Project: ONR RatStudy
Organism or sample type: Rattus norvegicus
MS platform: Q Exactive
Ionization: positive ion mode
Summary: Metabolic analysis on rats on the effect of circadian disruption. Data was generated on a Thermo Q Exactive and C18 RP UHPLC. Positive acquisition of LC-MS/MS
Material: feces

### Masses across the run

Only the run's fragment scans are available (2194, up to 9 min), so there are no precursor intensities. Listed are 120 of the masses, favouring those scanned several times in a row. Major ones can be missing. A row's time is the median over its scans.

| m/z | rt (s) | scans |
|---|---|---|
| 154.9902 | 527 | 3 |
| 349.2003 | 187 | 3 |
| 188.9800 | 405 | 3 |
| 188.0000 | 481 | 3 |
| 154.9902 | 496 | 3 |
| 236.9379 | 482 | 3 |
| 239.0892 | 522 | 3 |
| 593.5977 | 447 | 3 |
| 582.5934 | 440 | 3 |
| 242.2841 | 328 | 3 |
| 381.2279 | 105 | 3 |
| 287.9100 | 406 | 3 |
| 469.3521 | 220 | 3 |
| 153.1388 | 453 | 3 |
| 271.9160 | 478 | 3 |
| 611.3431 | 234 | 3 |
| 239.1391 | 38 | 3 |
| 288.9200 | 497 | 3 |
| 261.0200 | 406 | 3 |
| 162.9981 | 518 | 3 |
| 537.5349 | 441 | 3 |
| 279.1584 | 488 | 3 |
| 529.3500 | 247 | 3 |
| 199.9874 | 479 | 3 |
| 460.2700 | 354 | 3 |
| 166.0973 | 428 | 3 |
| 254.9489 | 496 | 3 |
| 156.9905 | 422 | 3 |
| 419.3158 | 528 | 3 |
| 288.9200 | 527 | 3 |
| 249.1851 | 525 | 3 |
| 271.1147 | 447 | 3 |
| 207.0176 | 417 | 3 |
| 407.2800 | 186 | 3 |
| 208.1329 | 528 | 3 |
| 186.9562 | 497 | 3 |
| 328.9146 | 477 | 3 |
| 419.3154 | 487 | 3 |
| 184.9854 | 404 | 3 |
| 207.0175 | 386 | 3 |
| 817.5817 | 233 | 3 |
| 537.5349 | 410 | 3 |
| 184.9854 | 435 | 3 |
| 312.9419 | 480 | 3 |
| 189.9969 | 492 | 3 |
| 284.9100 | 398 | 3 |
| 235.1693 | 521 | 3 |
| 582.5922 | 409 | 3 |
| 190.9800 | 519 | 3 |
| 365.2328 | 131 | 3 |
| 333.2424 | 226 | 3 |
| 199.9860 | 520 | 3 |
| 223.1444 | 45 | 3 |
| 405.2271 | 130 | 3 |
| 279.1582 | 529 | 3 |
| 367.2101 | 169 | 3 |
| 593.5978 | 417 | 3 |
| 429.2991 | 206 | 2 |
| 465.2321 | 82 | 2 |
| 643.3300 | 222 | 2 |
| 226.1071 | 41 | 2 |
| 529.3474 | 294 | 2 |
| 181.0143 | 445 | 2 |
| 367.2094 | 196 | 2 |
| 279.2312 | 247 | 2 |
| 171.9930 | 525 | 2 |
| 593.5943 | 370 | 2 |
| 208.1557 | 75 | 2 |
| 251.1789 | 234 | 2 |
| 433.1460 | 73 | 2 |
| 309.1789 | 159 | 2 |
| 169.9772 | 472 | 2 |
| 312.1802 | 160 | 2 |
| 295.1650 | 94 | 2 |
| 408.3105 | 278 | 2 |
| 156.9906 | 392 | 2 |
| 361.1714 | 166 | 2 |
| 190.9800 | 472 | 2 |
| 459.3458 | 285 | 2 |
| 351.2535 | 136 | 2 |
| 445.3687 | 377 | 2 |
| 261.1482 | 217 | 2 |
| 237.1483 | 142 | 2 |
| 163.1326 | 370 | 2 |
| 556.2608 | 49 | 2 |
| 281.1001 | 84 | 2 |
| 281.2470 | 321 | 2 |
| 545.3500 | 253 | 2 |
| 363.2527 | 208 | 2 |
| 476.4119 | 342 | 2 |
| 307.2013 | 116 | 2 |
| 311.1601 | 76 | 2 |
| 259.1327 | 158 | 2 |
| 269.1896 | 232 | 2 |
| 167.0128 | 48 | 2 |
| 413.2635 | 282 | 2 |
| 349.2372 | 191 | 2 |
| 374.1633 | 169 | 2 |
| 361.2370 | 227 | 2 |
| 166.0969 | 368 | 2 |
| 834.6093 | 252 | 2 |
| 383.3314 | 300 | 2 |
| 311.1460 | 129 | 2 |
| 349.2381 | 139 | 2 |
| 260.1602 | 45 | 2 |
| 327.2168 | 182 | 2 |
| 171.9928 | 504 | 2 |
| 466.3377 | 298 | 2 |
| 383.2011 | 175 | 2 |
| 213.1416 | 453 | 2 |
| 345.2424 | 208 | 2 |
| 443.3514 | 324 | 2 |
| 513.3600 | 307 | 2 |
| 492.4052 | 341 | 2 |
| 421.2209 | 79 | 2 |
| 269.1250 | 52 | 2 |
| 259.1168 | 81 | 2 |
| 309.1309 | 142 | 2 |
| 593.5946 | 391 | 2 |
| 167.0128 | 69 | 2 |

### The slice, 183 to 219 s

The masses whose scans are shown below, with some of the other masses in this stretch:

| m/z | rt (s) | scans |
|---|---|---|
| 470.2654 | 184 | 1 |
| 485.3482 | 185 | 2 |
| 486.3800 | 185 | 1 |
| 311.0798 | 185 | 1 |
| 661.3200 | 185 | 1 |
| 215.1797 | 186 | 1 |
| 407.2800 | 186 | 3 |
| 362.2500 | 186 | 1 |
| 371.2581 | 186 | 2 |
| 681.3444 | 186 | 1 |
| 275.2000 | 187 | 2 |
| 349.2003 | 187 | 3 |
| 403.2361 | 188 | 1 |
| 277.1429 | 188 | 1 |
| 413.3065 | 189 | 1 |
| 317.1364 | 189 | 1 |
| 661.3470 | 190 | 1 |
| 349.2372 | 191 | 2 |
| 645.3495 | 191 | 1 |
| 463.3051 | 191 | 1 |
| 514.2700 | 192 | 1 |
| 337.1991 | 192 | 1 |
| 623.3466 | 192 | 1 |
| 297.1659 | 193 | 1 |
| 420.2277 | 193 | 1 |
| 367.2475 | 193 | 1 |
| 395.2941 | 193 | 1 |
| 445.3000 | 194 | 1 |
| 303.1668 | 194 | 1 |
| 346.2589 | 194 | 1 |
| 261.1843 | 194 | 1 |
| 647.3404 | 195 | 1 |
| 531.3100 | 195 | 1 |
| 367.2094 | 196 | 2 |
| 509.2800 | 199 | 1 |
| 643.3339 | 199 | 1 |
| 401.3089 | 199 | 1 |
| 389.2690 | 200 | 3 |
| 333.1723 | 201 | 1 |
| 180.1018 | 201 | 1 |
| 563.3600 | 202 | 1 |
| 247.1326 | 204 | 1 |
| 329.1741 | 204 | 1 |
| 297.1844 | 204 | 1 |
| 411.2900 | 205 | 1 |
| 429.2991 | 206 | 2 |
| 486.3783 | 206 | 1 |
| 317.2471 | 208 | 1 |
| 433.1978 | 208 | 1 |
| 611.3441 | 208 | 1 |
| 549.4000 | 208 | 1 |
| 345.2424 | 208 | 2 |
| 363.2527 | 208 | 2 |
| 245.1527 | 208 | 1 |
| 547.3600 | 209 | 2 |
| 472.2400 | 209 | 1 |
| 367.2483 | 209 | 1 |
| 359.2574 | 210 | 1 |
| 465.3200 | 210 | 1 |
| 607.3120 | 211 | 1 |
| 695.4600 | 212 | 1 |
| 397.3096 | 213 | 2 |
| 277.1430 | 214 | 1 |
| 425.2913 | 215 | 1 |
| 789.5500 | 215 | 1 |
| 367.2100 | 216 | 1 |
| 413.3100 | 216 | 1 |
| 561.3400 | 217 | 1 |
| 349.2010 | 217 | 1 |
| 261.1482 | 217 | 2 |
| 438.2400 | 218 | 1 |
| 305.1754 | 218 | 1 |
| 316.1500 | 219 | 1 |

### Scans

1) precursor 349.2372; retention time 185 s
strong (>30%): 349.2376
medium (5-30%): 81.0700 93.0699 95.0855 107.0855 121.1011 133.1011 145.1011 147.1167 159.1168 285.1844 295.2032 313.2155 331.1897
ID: Ion formula C21H33O4+; adduct and structure open.
Peaks: 81.0700 C6H9+; 93.0699 C7H9+; 95.0855 C7H11+; 107.0855 C8H11+; 133.1011 C10H13+; 145.1011 C11H13+; 147.1167 C11H15+; 159.1168 C12H15+; 285.1844 C19H25O2+; 313.2155 C21H29O2+ (loss of 2 H2O); 349.2376 C21H33O4+ (precursor)

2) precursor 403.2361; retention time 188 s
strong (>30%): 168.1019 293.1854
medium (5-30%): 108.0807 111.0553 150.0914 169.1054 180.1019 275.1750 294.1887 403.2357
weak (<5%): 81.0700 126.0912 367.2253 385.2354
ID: Ion formula probably C21H31N4O4+.
Peaks: 108.0807 C7H10N+; 111.0553 C5H7N2O+; 150.0914 C9H12NO+; 168.1019 C9H14NO2+; 180.1019 C10H14NO2+; 275.1750 C16H23N2O2+; 293.1854 C16H25N2O3+; 403.2357 C21H31N4O4+ (precursor)

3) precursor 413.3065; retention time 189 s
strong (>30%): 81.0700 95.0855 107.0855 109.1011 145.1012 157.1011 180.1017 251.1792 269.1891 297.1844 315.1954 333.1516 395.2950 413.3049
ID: Ion C27H41O3+, likely [M+H]+ of C27H40O3; structure open. This scan alone may not settle the call.
Peaks: 81.0700 C6H9+; 95.0855 C7H11+; 107.0855 C8H11+; 109.1011 C8H13+; 145.1012 C11H13+; 157.1011 C12H13+; 251.1792 C19H23+; 269.1891 C19H25O+; 297.1844 C20H25O2+; 315.1954 C20H27O3+ (loss of C7H14); 395.2950 C27H39O2+ (loss of H2O); 413.3049 C27H41O3+ (precursor)
Candidates, with the chance of each: Calcipotriol, C=C1C(=CC=C2CCCC3(C)C2CCC3C(C)C=CC(O)C2CC2)CC(O)CC1O as [M+H]+ 37%; dihydroxy-24-oxocalciol, C=C1C(=CC=C2CCCC3(C)C2CCC3C(C)CCC(=O)C(C)(C)O)CC(O)CC1O as [M+H-H2O]+ 3%; other 60%

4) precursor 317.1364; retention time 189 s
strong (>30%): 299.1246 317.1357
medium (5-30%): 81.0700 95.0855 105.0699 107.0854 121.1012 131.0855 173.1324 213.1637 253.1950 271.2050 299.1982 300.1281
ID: Ion C16H22NaO5+, likely [M+Na]+ of C16H22O5; structure open.
Peaks: 81.0700 C6H9+; 95.0855 C7H11+; 105.0699 C8H9+; 107.0854 C8H11+; 131.0855 C10H11+; 173.1324 C13H17+; 299.1246 C16H20NaO4+ (loss of H2O); 317.1357 C16H22NaO5+ (precursor)

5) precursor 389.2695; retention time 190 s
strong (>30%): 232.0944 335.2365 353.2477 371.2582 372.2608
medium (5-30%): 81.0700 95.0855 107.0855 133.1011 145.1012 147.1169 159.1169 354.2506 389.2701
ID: Ion formula C24H37O4+; adduct and structure open. Likely class: Steroids and steroid derivatives.
Peaks: 81.0700 C6H9+; 95.0855 C7H11+; 107.0855 C8H11+; 133.1011 C10H13+; 145.1012 C11H13+; 147.1169 C11H15+; 159.1169 C12H15+; 335.2365 C24H31O+ (loss of 3 H2O); 353.2477 C24H33O2+ (loss of 2 H2O); 371.2582 C24H35O3+ (loss of H2O); 389.2701 C24H37O4+ (precursor)
Candidates for C24H36O4 [M+H]+, with the chance of each: 7alpha-hydroxy-3-oxochol-4-en-24-oate, CC(CCC(=O)O)C1CCC2C3C(O)CC4=CC(=O)CCC4(C)C3CCC12C 7%; 3,6-Diketocholanic acid, CC(CCC(=O)O)C1CCC2C3CC(=O)C4CC(=O)CCC4(C)C3CCC12C 4%; other 89%

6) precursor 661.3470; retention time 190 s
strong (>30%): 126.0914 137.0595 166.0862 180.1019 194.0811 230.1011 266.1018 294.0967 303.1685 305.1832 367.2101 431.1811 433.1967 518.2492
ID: Ion formula probably C33H49N4O10+.
Peaks: 126.0914 C7H12NO+; 137.0595 C8H9O2+; 166.0862 C9H12NO2+; 180.1019 C10H14NO2+; 194.0811 C10H12NO3+; 266.1018 C13H16NO5+; 294.0967 C14H16NO6+; 431.1811 C22H27N2O7+; 433.1967 C22H29N2O7+; 518.2492 C26H36N3O8+

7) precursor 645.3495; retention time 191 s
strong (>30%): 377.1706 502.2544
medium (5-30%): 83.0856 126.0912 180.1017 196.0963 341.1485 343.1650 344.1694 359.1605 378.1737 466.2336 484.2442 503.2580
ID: Ion C33H49N4O9+, likely [M+H]+ of C33H48N4O9; structure open.
Peaks: 83.0856 C6H11+; 126.0912 C7H12NO+; 180.1017 C10H14NO2+; 196.0963 C10H14NO3+; 341.1485 C19H21N2O4+; 343.1650 C19H23N2O4+; 344.1694 C16H26NO7+; 359.1605 C19H23N2O5+; 377.1706 C19H25N2O6+; 466.2336 C26H32N3O5+; 484.2442 C26H34N3O6+; 502.2544 C26H36N3O7+

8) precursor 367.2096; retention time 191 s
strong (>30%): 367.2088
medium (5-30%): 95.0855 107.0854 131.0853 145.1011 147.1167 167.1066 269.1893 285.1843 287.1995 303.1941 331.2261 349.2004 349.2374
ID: Ion formula probably C20H31O6+. This scan alone may not settle the call.
Peaks: 95.0855 C7H11+; 107.0854 C8H11+; 131.0853 C10H11+; 145.1011 C11H13+; 147.1167 C11H15+; 167.1066 C10H15O2+; 269.1893 C19H25O+; 285.1843 C19H25O2+; 287.1995 C19H27O2+ (loss of CH4O4); 303.1941 C19H27O3+ (loss of CH2O2 + H2O); 349.2004 C20H29O5+ (loss of H2O); 367.2088 C20H31O6+ (precursor)

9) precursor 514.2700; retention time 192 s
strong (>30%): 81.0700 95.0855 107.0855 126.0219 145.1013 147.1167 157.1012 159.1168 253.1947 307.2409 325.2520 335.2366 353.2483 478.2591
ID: Small ions: 159.1168 C12H15+, 157.1012 C12H13+, 147.1167 C11H15+, 145.1013 C11H13+, 107.0855 C8H11+, 95.0855 C7H11+, 81.0700 C6H9+.

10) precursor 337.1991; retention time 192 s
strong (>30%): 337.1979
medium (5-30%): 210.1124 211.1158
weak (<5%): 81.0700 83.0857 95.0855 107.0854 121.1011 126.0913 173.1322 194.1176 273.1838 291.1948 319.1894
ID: Mass differences fit H2O to 319.1894, CH2O2 to 291.1948, CH2O2 + H2O to 273.1838. Small ions: 173.1322 C13H17+, 107.0854 C8H11+, 95.0855 C7H11+, 83.0857 C6H11+, 81.0700 C6H9+.

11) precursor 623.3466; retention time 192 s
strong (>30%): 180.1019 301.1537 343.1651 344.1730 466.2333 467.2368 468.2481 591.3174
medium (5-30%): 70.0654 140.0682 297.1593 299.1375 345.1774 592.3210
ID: Small ions: 70.0654 C4H8N+.

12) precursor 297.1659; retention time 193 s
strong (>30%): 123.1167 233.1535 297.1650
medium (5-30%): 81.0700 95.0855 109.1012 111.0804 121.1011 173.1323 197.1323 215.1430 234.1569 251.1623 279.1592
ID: Ion formula probably C14H26NaO5+. This scan alone may not settle the call.

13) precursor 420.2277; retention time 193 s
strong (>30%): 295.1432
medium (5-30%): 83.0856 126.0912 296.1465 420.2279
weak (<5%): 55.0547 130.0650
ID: Ion formula probably C25H30N3O3+.
Peaks: 83.0856 C6H11+; 126.0912 C7H12NO+; 295.1432 C18H19N2O2+; 420.2279 C25H30N3O3+ (precursor)

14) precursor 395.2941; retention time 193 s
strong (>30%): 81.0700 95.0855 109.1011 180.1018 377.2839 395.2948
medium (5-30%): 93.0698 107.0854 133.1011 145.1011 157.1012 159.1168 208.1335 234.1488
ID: Elutes with scan 3, and together they fit one molecule, C27H40O3, as [M+H]+ there and [M+H-H2O]+ here. The ion is then C27H39O2+.
Peaks: 81.0700 C6H9+; 93.0698 C7H9+; 95.0855 C7H11+; 107.0854 C8H11+; 109.1011 C8H13+; 133.1011 C10H13+; 145.1011 C11H13+; 157.1012 C12H13+; 159.1168 C12H15+; 377.2839 C27H37O+ (loss of H2O); 395.2948 C27H39O2+ (precursor)
Candidates for C27H40O3 [M+H-H2O]+, with the chance of each: Calcipotriol, C=C1C(=CC=C2CCCC3(C)C2CCC3C(C)C=CC(O)C2CC2)CC(O)CC1O 10%; other 90%

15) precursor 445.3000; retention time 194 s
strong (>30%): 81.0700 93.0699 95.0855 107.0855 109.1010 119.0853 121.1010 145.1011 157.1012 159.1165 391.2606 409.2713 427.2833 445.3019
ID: Ion formula probably C21H41N4O6+. This spectrum alone may not be enough to confirm it.
Peaks: 81.0700 C6H9+; 93.0699 C7H9+; 95.0855 C7H11+; 107.0855 C8H11+; 109.1010 C8H13+; 119.0853 C9H11+; 145.1011 C11H13+; 157.1012 C12H13+; 159.1165 C12H15+; 445.3019 C21H41N4O6+ (precursor)

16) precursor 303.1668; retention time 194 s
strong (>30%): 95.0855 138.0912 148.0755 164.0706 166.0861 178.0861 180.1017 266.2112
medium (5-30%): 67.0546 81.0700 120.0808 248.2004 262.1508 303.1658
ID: Small ions: 120.0808 C8H10N+, 95.0855 C7H11+, 81.0700 C6H9+, 67.0546 C5H7+.

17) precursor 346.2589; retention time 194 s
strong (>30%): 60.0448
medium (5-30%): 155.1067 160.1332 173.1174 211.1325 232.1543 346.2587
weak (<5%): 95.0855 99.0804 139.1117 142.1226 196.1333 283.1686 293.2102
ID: Ion formula probably C18H36NO5+. This scan alone may not settle the call.
Peaks: 60.0448 C2H6NO+; 139.1117 C9H15O+; 155.1067 C9H15O2+; 160.1332 C8H18NO2+; 173.1174 C9H17O3+; 232.1543 C11H22NO4+; 346.2587 C18H36NO5+ (precursor)

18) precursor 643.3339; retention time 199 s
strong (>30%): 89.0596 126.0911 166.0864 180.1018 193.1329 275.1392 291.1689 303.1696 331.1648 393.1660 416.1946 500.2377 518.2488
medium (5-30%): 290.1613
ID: Ion C33H47N4O9+, likely [M+H]+ of C33H46N4O9; structure open. This scan alone may not settle the call.
Peaks: 126.0911 C7H12NO+; 166.0864 C9H12NO2+; 180.1018 C10H14NO2+; 193.1329 C11H17N2O+; 275.1392 C15H19N2O3+; 290.1613 C13H24NO6+; 291.1689 C16H23N2O3+; 303.1696 C17H23N2O3+; 331.1648 C18H23N2O4+; 393.1660 C19H25N2O7+; 416.1946 C22H28N2O6+•; 500.2377 C26H34N3O7+; 518.2488 C26H36N3O8+

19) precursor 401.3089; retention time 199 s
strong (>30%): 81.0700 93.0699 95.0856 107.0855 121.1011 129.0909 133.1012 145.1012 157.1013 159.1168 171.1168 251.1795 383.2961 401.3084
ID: Small ions: 171.1168 C13H15+, 159.1168 C12H15+, 157.1013 C12H13+, 145.1012 C11H13+, 133.1012 C10H13+, 107.0855 C8H11+, 95.0856 C7H11+, 93.0699 C7H9+, 81.0700 C6H9+. Ranked ion formulas (unconfirmed): C23H45O3S+, score 0.25.

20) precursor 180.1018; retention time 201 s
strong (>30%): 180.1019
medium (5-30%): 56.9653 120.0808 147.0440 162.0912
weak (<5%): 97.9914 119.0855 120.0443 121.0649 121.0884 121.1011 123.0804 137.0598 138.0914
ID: Ion C10H14NO2+, likely [M+H]+ of C10H13NO2; structure open.
Peaks: 119.0855 C9H11+ (loss of CH3NO2); 120.0443 C7H6NO+ (loss of C3H8O); 120.0808 C8H10N+ (loss of C2H4O2); 121.0649 C8H9O+ (loss of C2H5NO); 123.0804 C8H11O+ (loss of C2H3NO); 137.0598 C8H9O2+ (loss of C2H5N); 138.0914 C8H12NO+ (loss of C2H2O); 162.0912 C10H12NO+ (loss of H2O); 180.1019 C10H14NO2+ (precursor)

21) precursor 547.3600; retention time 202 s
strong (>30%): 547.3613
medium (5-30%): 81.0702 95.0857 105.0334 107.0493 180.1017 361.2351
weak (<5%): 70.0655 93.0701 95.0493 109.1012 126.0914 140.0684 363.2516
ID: Small ions: 109.1012 C8H13+, 95.0857 C7H11+, 93.0701 C7H9+, 81.0702 C6H9+, 70.0655 C4H8N+. Ranked ion formulas (unconfirmed): C27H51N2O9+, score 0.28.

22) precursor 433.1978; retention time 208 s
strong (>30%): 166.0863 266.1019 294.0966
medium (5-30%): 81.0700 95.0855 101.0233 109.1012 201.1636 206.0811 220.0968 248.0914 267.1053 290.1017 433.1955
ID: Ion formula C22H29N2O7+; adduct and structure open.
Peaks: 81.0700 C6H9+; 95.0855 C7H11+; 101.0233 C4H5O3+; 109.1012 C8H13+; 166.0863 C9H12NO2+; 201.1636 C15H21+; 206.0811 C11H12NO3+; 220.0968 C12H14NO3+; 248.0914 C13H14NO4+; 266.1019 C13H16NO5+; 290.1017 C15H16NO5+; 294.0966 C14H16NO6+; 433.1955 C22H29N2O7+ (precursor)

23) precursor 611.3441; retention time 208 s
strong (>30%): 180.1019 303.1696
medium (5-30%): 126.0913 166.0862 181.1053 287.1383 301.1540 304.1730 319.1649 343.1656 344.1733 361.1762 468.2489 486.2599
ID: Ion C33H47N4O7+, likely [M+H]+ of C33H46N4O7; structure open.
Peaks: 126.0913 C7H12NO+; 166.0862 C9H12NO2+; 180.1019 C10H14NO2+; 287.1383 C16H19N2O3+; 301.1540 C17H21N2O3+; 303.1696 C17H23N2O3+; 319.1649 C17H23N2O4+; 343.1656 C19H23N2O4+; 361.1762 C19H25N2O5+; 468.2489 C26H34N3O5+; 486.2599 C26H36N3O6+

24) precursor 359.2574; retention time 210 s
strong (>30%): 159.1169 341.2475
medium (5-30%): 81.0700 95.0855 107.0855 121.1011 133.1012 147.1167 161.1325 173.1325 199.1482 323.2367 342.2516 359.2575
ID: Level 3: related to the [M+H-2H2O]+ ion of Muricholic acid, CC(CCC(=O)O)C1CCC2C3C(O)C(O)C4CC(O)CCC4(C)C3CCC12C, with -CH2 (-14.0157 Da). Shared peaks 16, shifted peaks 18. That gives C23H35O3+. The scaffold is a hypothesis.
Peaks: 81.0700 C6H9+; 95.0855 C7H11+; 107.0855 C8H11+; 133.1012 C10H13+; 147.1167 C11H15+; 159.1169 C12H15+; 161.1325 C12H17+; 173.1325 C13H17+; 199.1482 C15H19+; 323.2367 C23H31O+ (loss of 2 H2O); 341.2475 C23H33O2+ (loss of H2O); 359.2575 C23H35O3+ (precursor)

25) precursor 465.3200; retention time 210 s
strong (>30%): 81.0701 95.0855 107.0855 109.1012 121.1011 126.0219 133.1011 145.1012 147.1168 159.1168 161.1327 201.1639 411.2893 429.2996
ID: Ion formula C27H45O6+; adduct and structure open.
Peaks: 81.0701 C6H9+; 95.0855 C7H11+; 107.0855 C8H11+; 109.1012 C8H13+; 133.1011 C10H13+; 145.1012 C11H13+; 147.1168 C11H15+; 159.1168 C12H15+; 161.1327 C12H17+; 201.1639 C15H21+; 411.2893 C27H39O3+ (loss of 3 H2O); 429.2996 C27H41O4+ (loss of 2 H2O)
Candidates for C27H44O6 [M+H]+, with the chance of each: Ecdysone, CC(C(O)CCC(C)(C)O)C1CCC2(O)C3=CC(=O)C4CC(O)C(O)CC4(C)C3CCC12C 11%; 2-Deoxy-20-hydroxyecdysone, CC(C)(O)CCC(O)C(C)(O)C1CCC2(O)C3=CC(=O)C4CC(O)CCC4(C)C3CCC12C 4%; other 85%

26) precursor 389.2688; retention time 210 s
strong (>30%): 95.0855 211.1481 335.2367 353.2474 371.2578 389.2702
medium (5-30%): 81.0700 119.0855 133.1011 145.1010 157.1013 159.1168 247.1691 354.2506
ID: Ion C24H37O4+, likely [M+H-2H2O]+ of C24H40O6; structure open.
Peaks: 81.0700 C6H9+; 95.0855 C7H11+; 119.0855 C9H11+; 133.1011 C10H13+; 145.1010 C11H13+; 157.1013 C12H13+; 159.1168 C12H15+; 211.1481 C16H19+; 247.1691 C16H23O2+; 335.2367 C24H31O+ (loss of 3 H2O); 353.2474 C24H33O2+ (loss of 2 H2O); 371.2578 C24H35O3+ (loss of H2O); 389.2702 C24H37O4+ (precursor)
Candidates, with the chance of each: 3beta,7alpha,12alpha-Trihydroxychol-5-en-24-oic Acid, CC(CCC(=O)O)C1CCC2C3C(O)C=C4CC(O)CCC4(C)C3CC(O)C12C as [M+H-H2O]+ 11%; CC(CCC(=O)O)C1CCC2C3C(O)C(O)C4CC(O)CCC4(C)C3CC(O)C12C as [M+H-2H2O]+ 5%; CC(CCC(=O)O)C1CCC2C3C(=O)C(O)C4CC(O)CCC4(C)C3CCC12C as [M+H-H2O]+ 4%; other 80%

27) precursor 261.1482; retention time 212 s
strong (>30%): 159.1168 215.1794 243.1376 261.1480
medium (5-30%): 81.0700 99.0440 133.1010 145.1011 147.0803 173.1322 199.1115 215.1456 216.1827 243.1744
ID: Ion formula C16H21O3+; adduct and structure open.
Peaks: 81.0700 C6H9+; 99.0440 C5H7O2+; 133.1010 C10H13+; 145.1011 C11H13+; 147.0803 C10H11O+; 159.1168 C12H15+; 173.1322 C13H17+ (loss of C3H4O3); 199.1115 C14H15O+ (loss of C2H6O2); 243.1376 C16H19O2+ (loss of H2O); 261.1480 C16H21O3+ (precursor)

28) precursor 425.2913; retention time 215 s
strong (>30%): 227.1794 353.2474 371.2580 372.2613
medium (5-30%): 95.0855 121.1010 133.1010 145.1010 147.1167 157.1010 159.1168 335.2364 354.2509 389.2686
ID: Ion C24H41O6+, likely [M+H]+ of C24H40O6; structure open.
Peaks: 95.0855 C7H11+; 133.1010 C10H13+; 145.1010 C11H13+; 147.1167 C11H15+; 157.1010 C12H13+; 159.1168 C12H15+; 227.1794 C17H23+; 335.2364 C24H31O+; 353.2474 C24H33O2+; 371.2580 C24H35O3+ (loss of 3 H2O); 389.2686 C24H37O4+ (loss of 2 H2O)
Candidates for C24H40O6 [M+H]+, with the chance of each: CC(CCC(=O)O)C1CCC2C3C(O)C(O)C4CC(O)CCC4(C)C3CC(O)C12C 17%; CC(CCC(=O)O)C1(O)CCC2C3C(O)CC4CC(O)CCC4(C)C3CC(O)C21C 12%; CC(CCC(=O)O)C1C(O)CC2C3C(O)CC4CC(O)CCC4(C)C3CC(O)C21C 8%; 1beta-Hydroxycholic acid, CC(CCC(=O)O)C1CCC2C3C(O)CC4CC(O)CC(O)C4(C)C3CC(O)C12C 8%; other 55%

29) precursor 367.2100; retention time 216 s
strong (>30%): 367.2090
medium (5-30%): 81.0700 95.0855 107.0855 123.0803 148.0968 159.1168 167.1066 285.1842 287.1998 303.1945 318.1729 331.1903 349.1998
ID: Ion C20H31O6+, likely [M+H]+ of C20H30O6; structure open. This scan alone may not settle the call.
Peaks: 81.0700 C6H9+; 95.0855 C7H11+; 107.0855 C8H11+; 123.0803 C8H11O+; 159.1168 C12H15+; 167.1066 C10H15O2+; 285.1842 C19H25O2+; 287.1998 C19H27O2+ (loss of CH4O4); 303.1945 C19H27O3+ (loss of CH2O2 + H2O); 331.1903 C20H27O4+ (loss of 2 H2O); 349.1998 C20H29O5+ (loss of H2O); 367.2090 C20H31O6+ (precursor)

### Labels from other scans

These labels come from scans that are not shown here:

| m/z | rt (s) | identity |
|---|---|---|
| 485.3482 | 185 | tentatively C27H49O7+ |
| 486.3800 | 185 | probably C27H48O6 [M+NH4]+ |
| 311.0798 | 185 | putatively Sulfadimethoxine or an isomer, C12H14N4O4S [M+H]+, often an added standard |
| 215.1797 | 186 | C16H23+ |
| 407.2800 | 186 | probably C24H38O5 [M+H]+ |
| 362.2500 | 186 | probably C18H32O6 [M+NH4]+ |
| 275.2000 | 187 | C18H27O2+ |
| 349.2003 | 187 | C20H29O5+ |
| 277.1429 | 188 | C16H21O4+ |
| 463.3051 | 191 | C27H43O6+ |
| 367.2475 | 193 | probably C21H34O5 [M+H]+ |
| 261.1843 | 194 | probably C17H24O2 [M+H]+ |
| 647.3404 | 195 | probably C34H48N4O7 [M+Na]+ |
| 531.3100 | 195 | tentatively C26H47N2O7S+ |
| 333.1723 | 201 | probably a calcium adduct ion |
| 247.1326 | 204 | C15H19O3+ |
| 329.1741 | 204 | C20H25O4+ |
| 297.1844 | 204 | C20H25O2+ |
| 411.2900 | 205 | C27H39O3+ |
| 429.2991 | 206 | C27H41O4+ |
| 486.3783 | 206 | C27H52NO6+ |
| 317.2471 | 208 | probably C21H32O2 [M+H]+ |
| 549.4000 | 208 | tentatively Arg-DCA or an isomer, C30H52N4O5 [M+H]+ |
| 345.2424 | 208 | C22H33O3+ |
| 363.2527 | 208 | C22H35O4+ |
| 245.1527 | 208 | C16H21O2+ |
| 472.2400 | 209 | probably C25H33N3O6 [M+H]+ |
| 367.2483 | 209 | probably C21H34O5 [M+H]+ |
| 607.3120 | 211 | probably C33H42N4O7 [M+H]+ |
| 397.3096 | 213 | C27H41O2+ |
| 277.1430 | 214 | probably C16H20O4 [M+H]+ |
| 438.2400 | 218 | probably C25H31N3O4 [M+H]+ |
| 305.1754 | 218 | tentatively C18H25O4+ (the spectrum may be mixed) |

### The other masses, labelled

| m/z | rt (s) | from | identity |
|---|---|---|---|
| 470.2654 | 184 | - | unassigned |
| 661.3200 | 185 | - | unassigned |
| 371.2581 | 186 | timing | probably [M+H-2H2O]+ of the molecule that gives 407.2800 (C24H38O5) |
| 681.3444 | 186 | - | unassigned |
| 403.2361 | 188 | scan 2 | tentatively C21H31N4O4+ |
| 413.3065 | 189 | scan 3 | probably C27H40O3 [M+H]+ |
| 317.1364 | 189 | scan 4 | probably C16H22O5 [M+Na]+ |
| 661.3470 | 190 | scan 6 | tentatively C33H49N4O10+ |
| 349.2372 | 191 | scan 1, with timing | probably [M+H-H2O]+ of the molecule that gives 367.2475 (C21H34O5) |
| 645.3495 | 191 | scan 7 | probably C33H48N4O9 [M+H]+ |
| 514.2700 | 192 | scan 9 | unassigned |
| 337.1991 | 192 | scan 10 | unassigned |
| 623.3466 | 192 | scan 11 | unassigned |
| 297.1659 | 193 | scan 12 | tentatively C14H26NaO5+ |
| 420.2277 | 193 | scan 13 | tentatively C25H30N3O3+ |
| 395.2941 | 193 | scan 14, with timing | probably [M+H-H2O]+ of the molecule that gives 413.3065 (C27H40O3) |
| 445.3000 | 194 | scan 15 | tentatively C21H41N4O6+ |
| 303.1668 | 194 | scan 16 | unassigned |
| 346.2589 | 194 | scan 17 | tentatively C18H36NO5+ |
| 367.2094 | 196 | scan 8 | tentatively C20H31O6+ |
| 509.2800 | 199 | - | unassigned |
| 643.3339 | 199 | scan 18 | probably C33H46N4O9 [M+H]+ |
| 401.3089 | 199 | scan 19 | unassigned |
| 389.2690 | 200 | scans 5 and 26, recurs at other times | probably C24H40O6 [M+H-2H2O]+ (perhaps background, or a peak's tail) |
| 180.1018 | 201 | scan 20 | probably C10H13NO2 [M+H]+ |
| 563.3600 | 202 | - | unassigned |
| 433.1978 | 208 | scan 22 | C22H29N2O7+ |
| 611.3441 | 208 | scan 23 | probably C33H46N4O7 [M+H]+ |
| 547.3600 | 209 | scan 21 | unassigned |
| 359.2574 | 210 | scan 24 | C23H35O3+ |
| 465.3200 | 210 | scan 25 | C27H45O6+ |
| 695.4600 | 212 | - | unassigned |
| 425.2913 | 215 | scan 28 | probably C24H40O6 [M+H]+ |
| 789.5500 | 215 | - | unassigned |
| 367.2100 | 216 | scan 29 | probably C20H30O6 [M+H]+ |
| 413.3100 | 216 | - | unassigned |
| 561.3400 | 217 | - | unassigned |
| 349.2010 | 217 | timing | probably [M+H-H2O]+ of the molecule that gives 367.2100 (C20H30O6) |
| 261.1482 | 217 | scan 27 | C16H21O3+ |
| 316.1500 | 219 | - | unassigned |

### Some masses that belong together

- At 186 s, 2 masses probably come from one molecule, C24H38O5: 407.2800 [M+H]+ and 371.2581 [M+H-2H2O]+.
- At 189 s, 2 masses probably come from one molecule, C27H40O3: 413.3065 [M+H]+ and 395.2941 [M+H-H2O]+.
- At 193 s, 2 masses probably come from one molecule, C21H34O5: 367.2475 [M+H]+ and 349.2372 [M+H-H2O]+.
- At 216 s, 2 masses probably come from one molecule, C20H30O6: 367.2100 [M+H]+ and 349.2010 [M+H-H2O]+.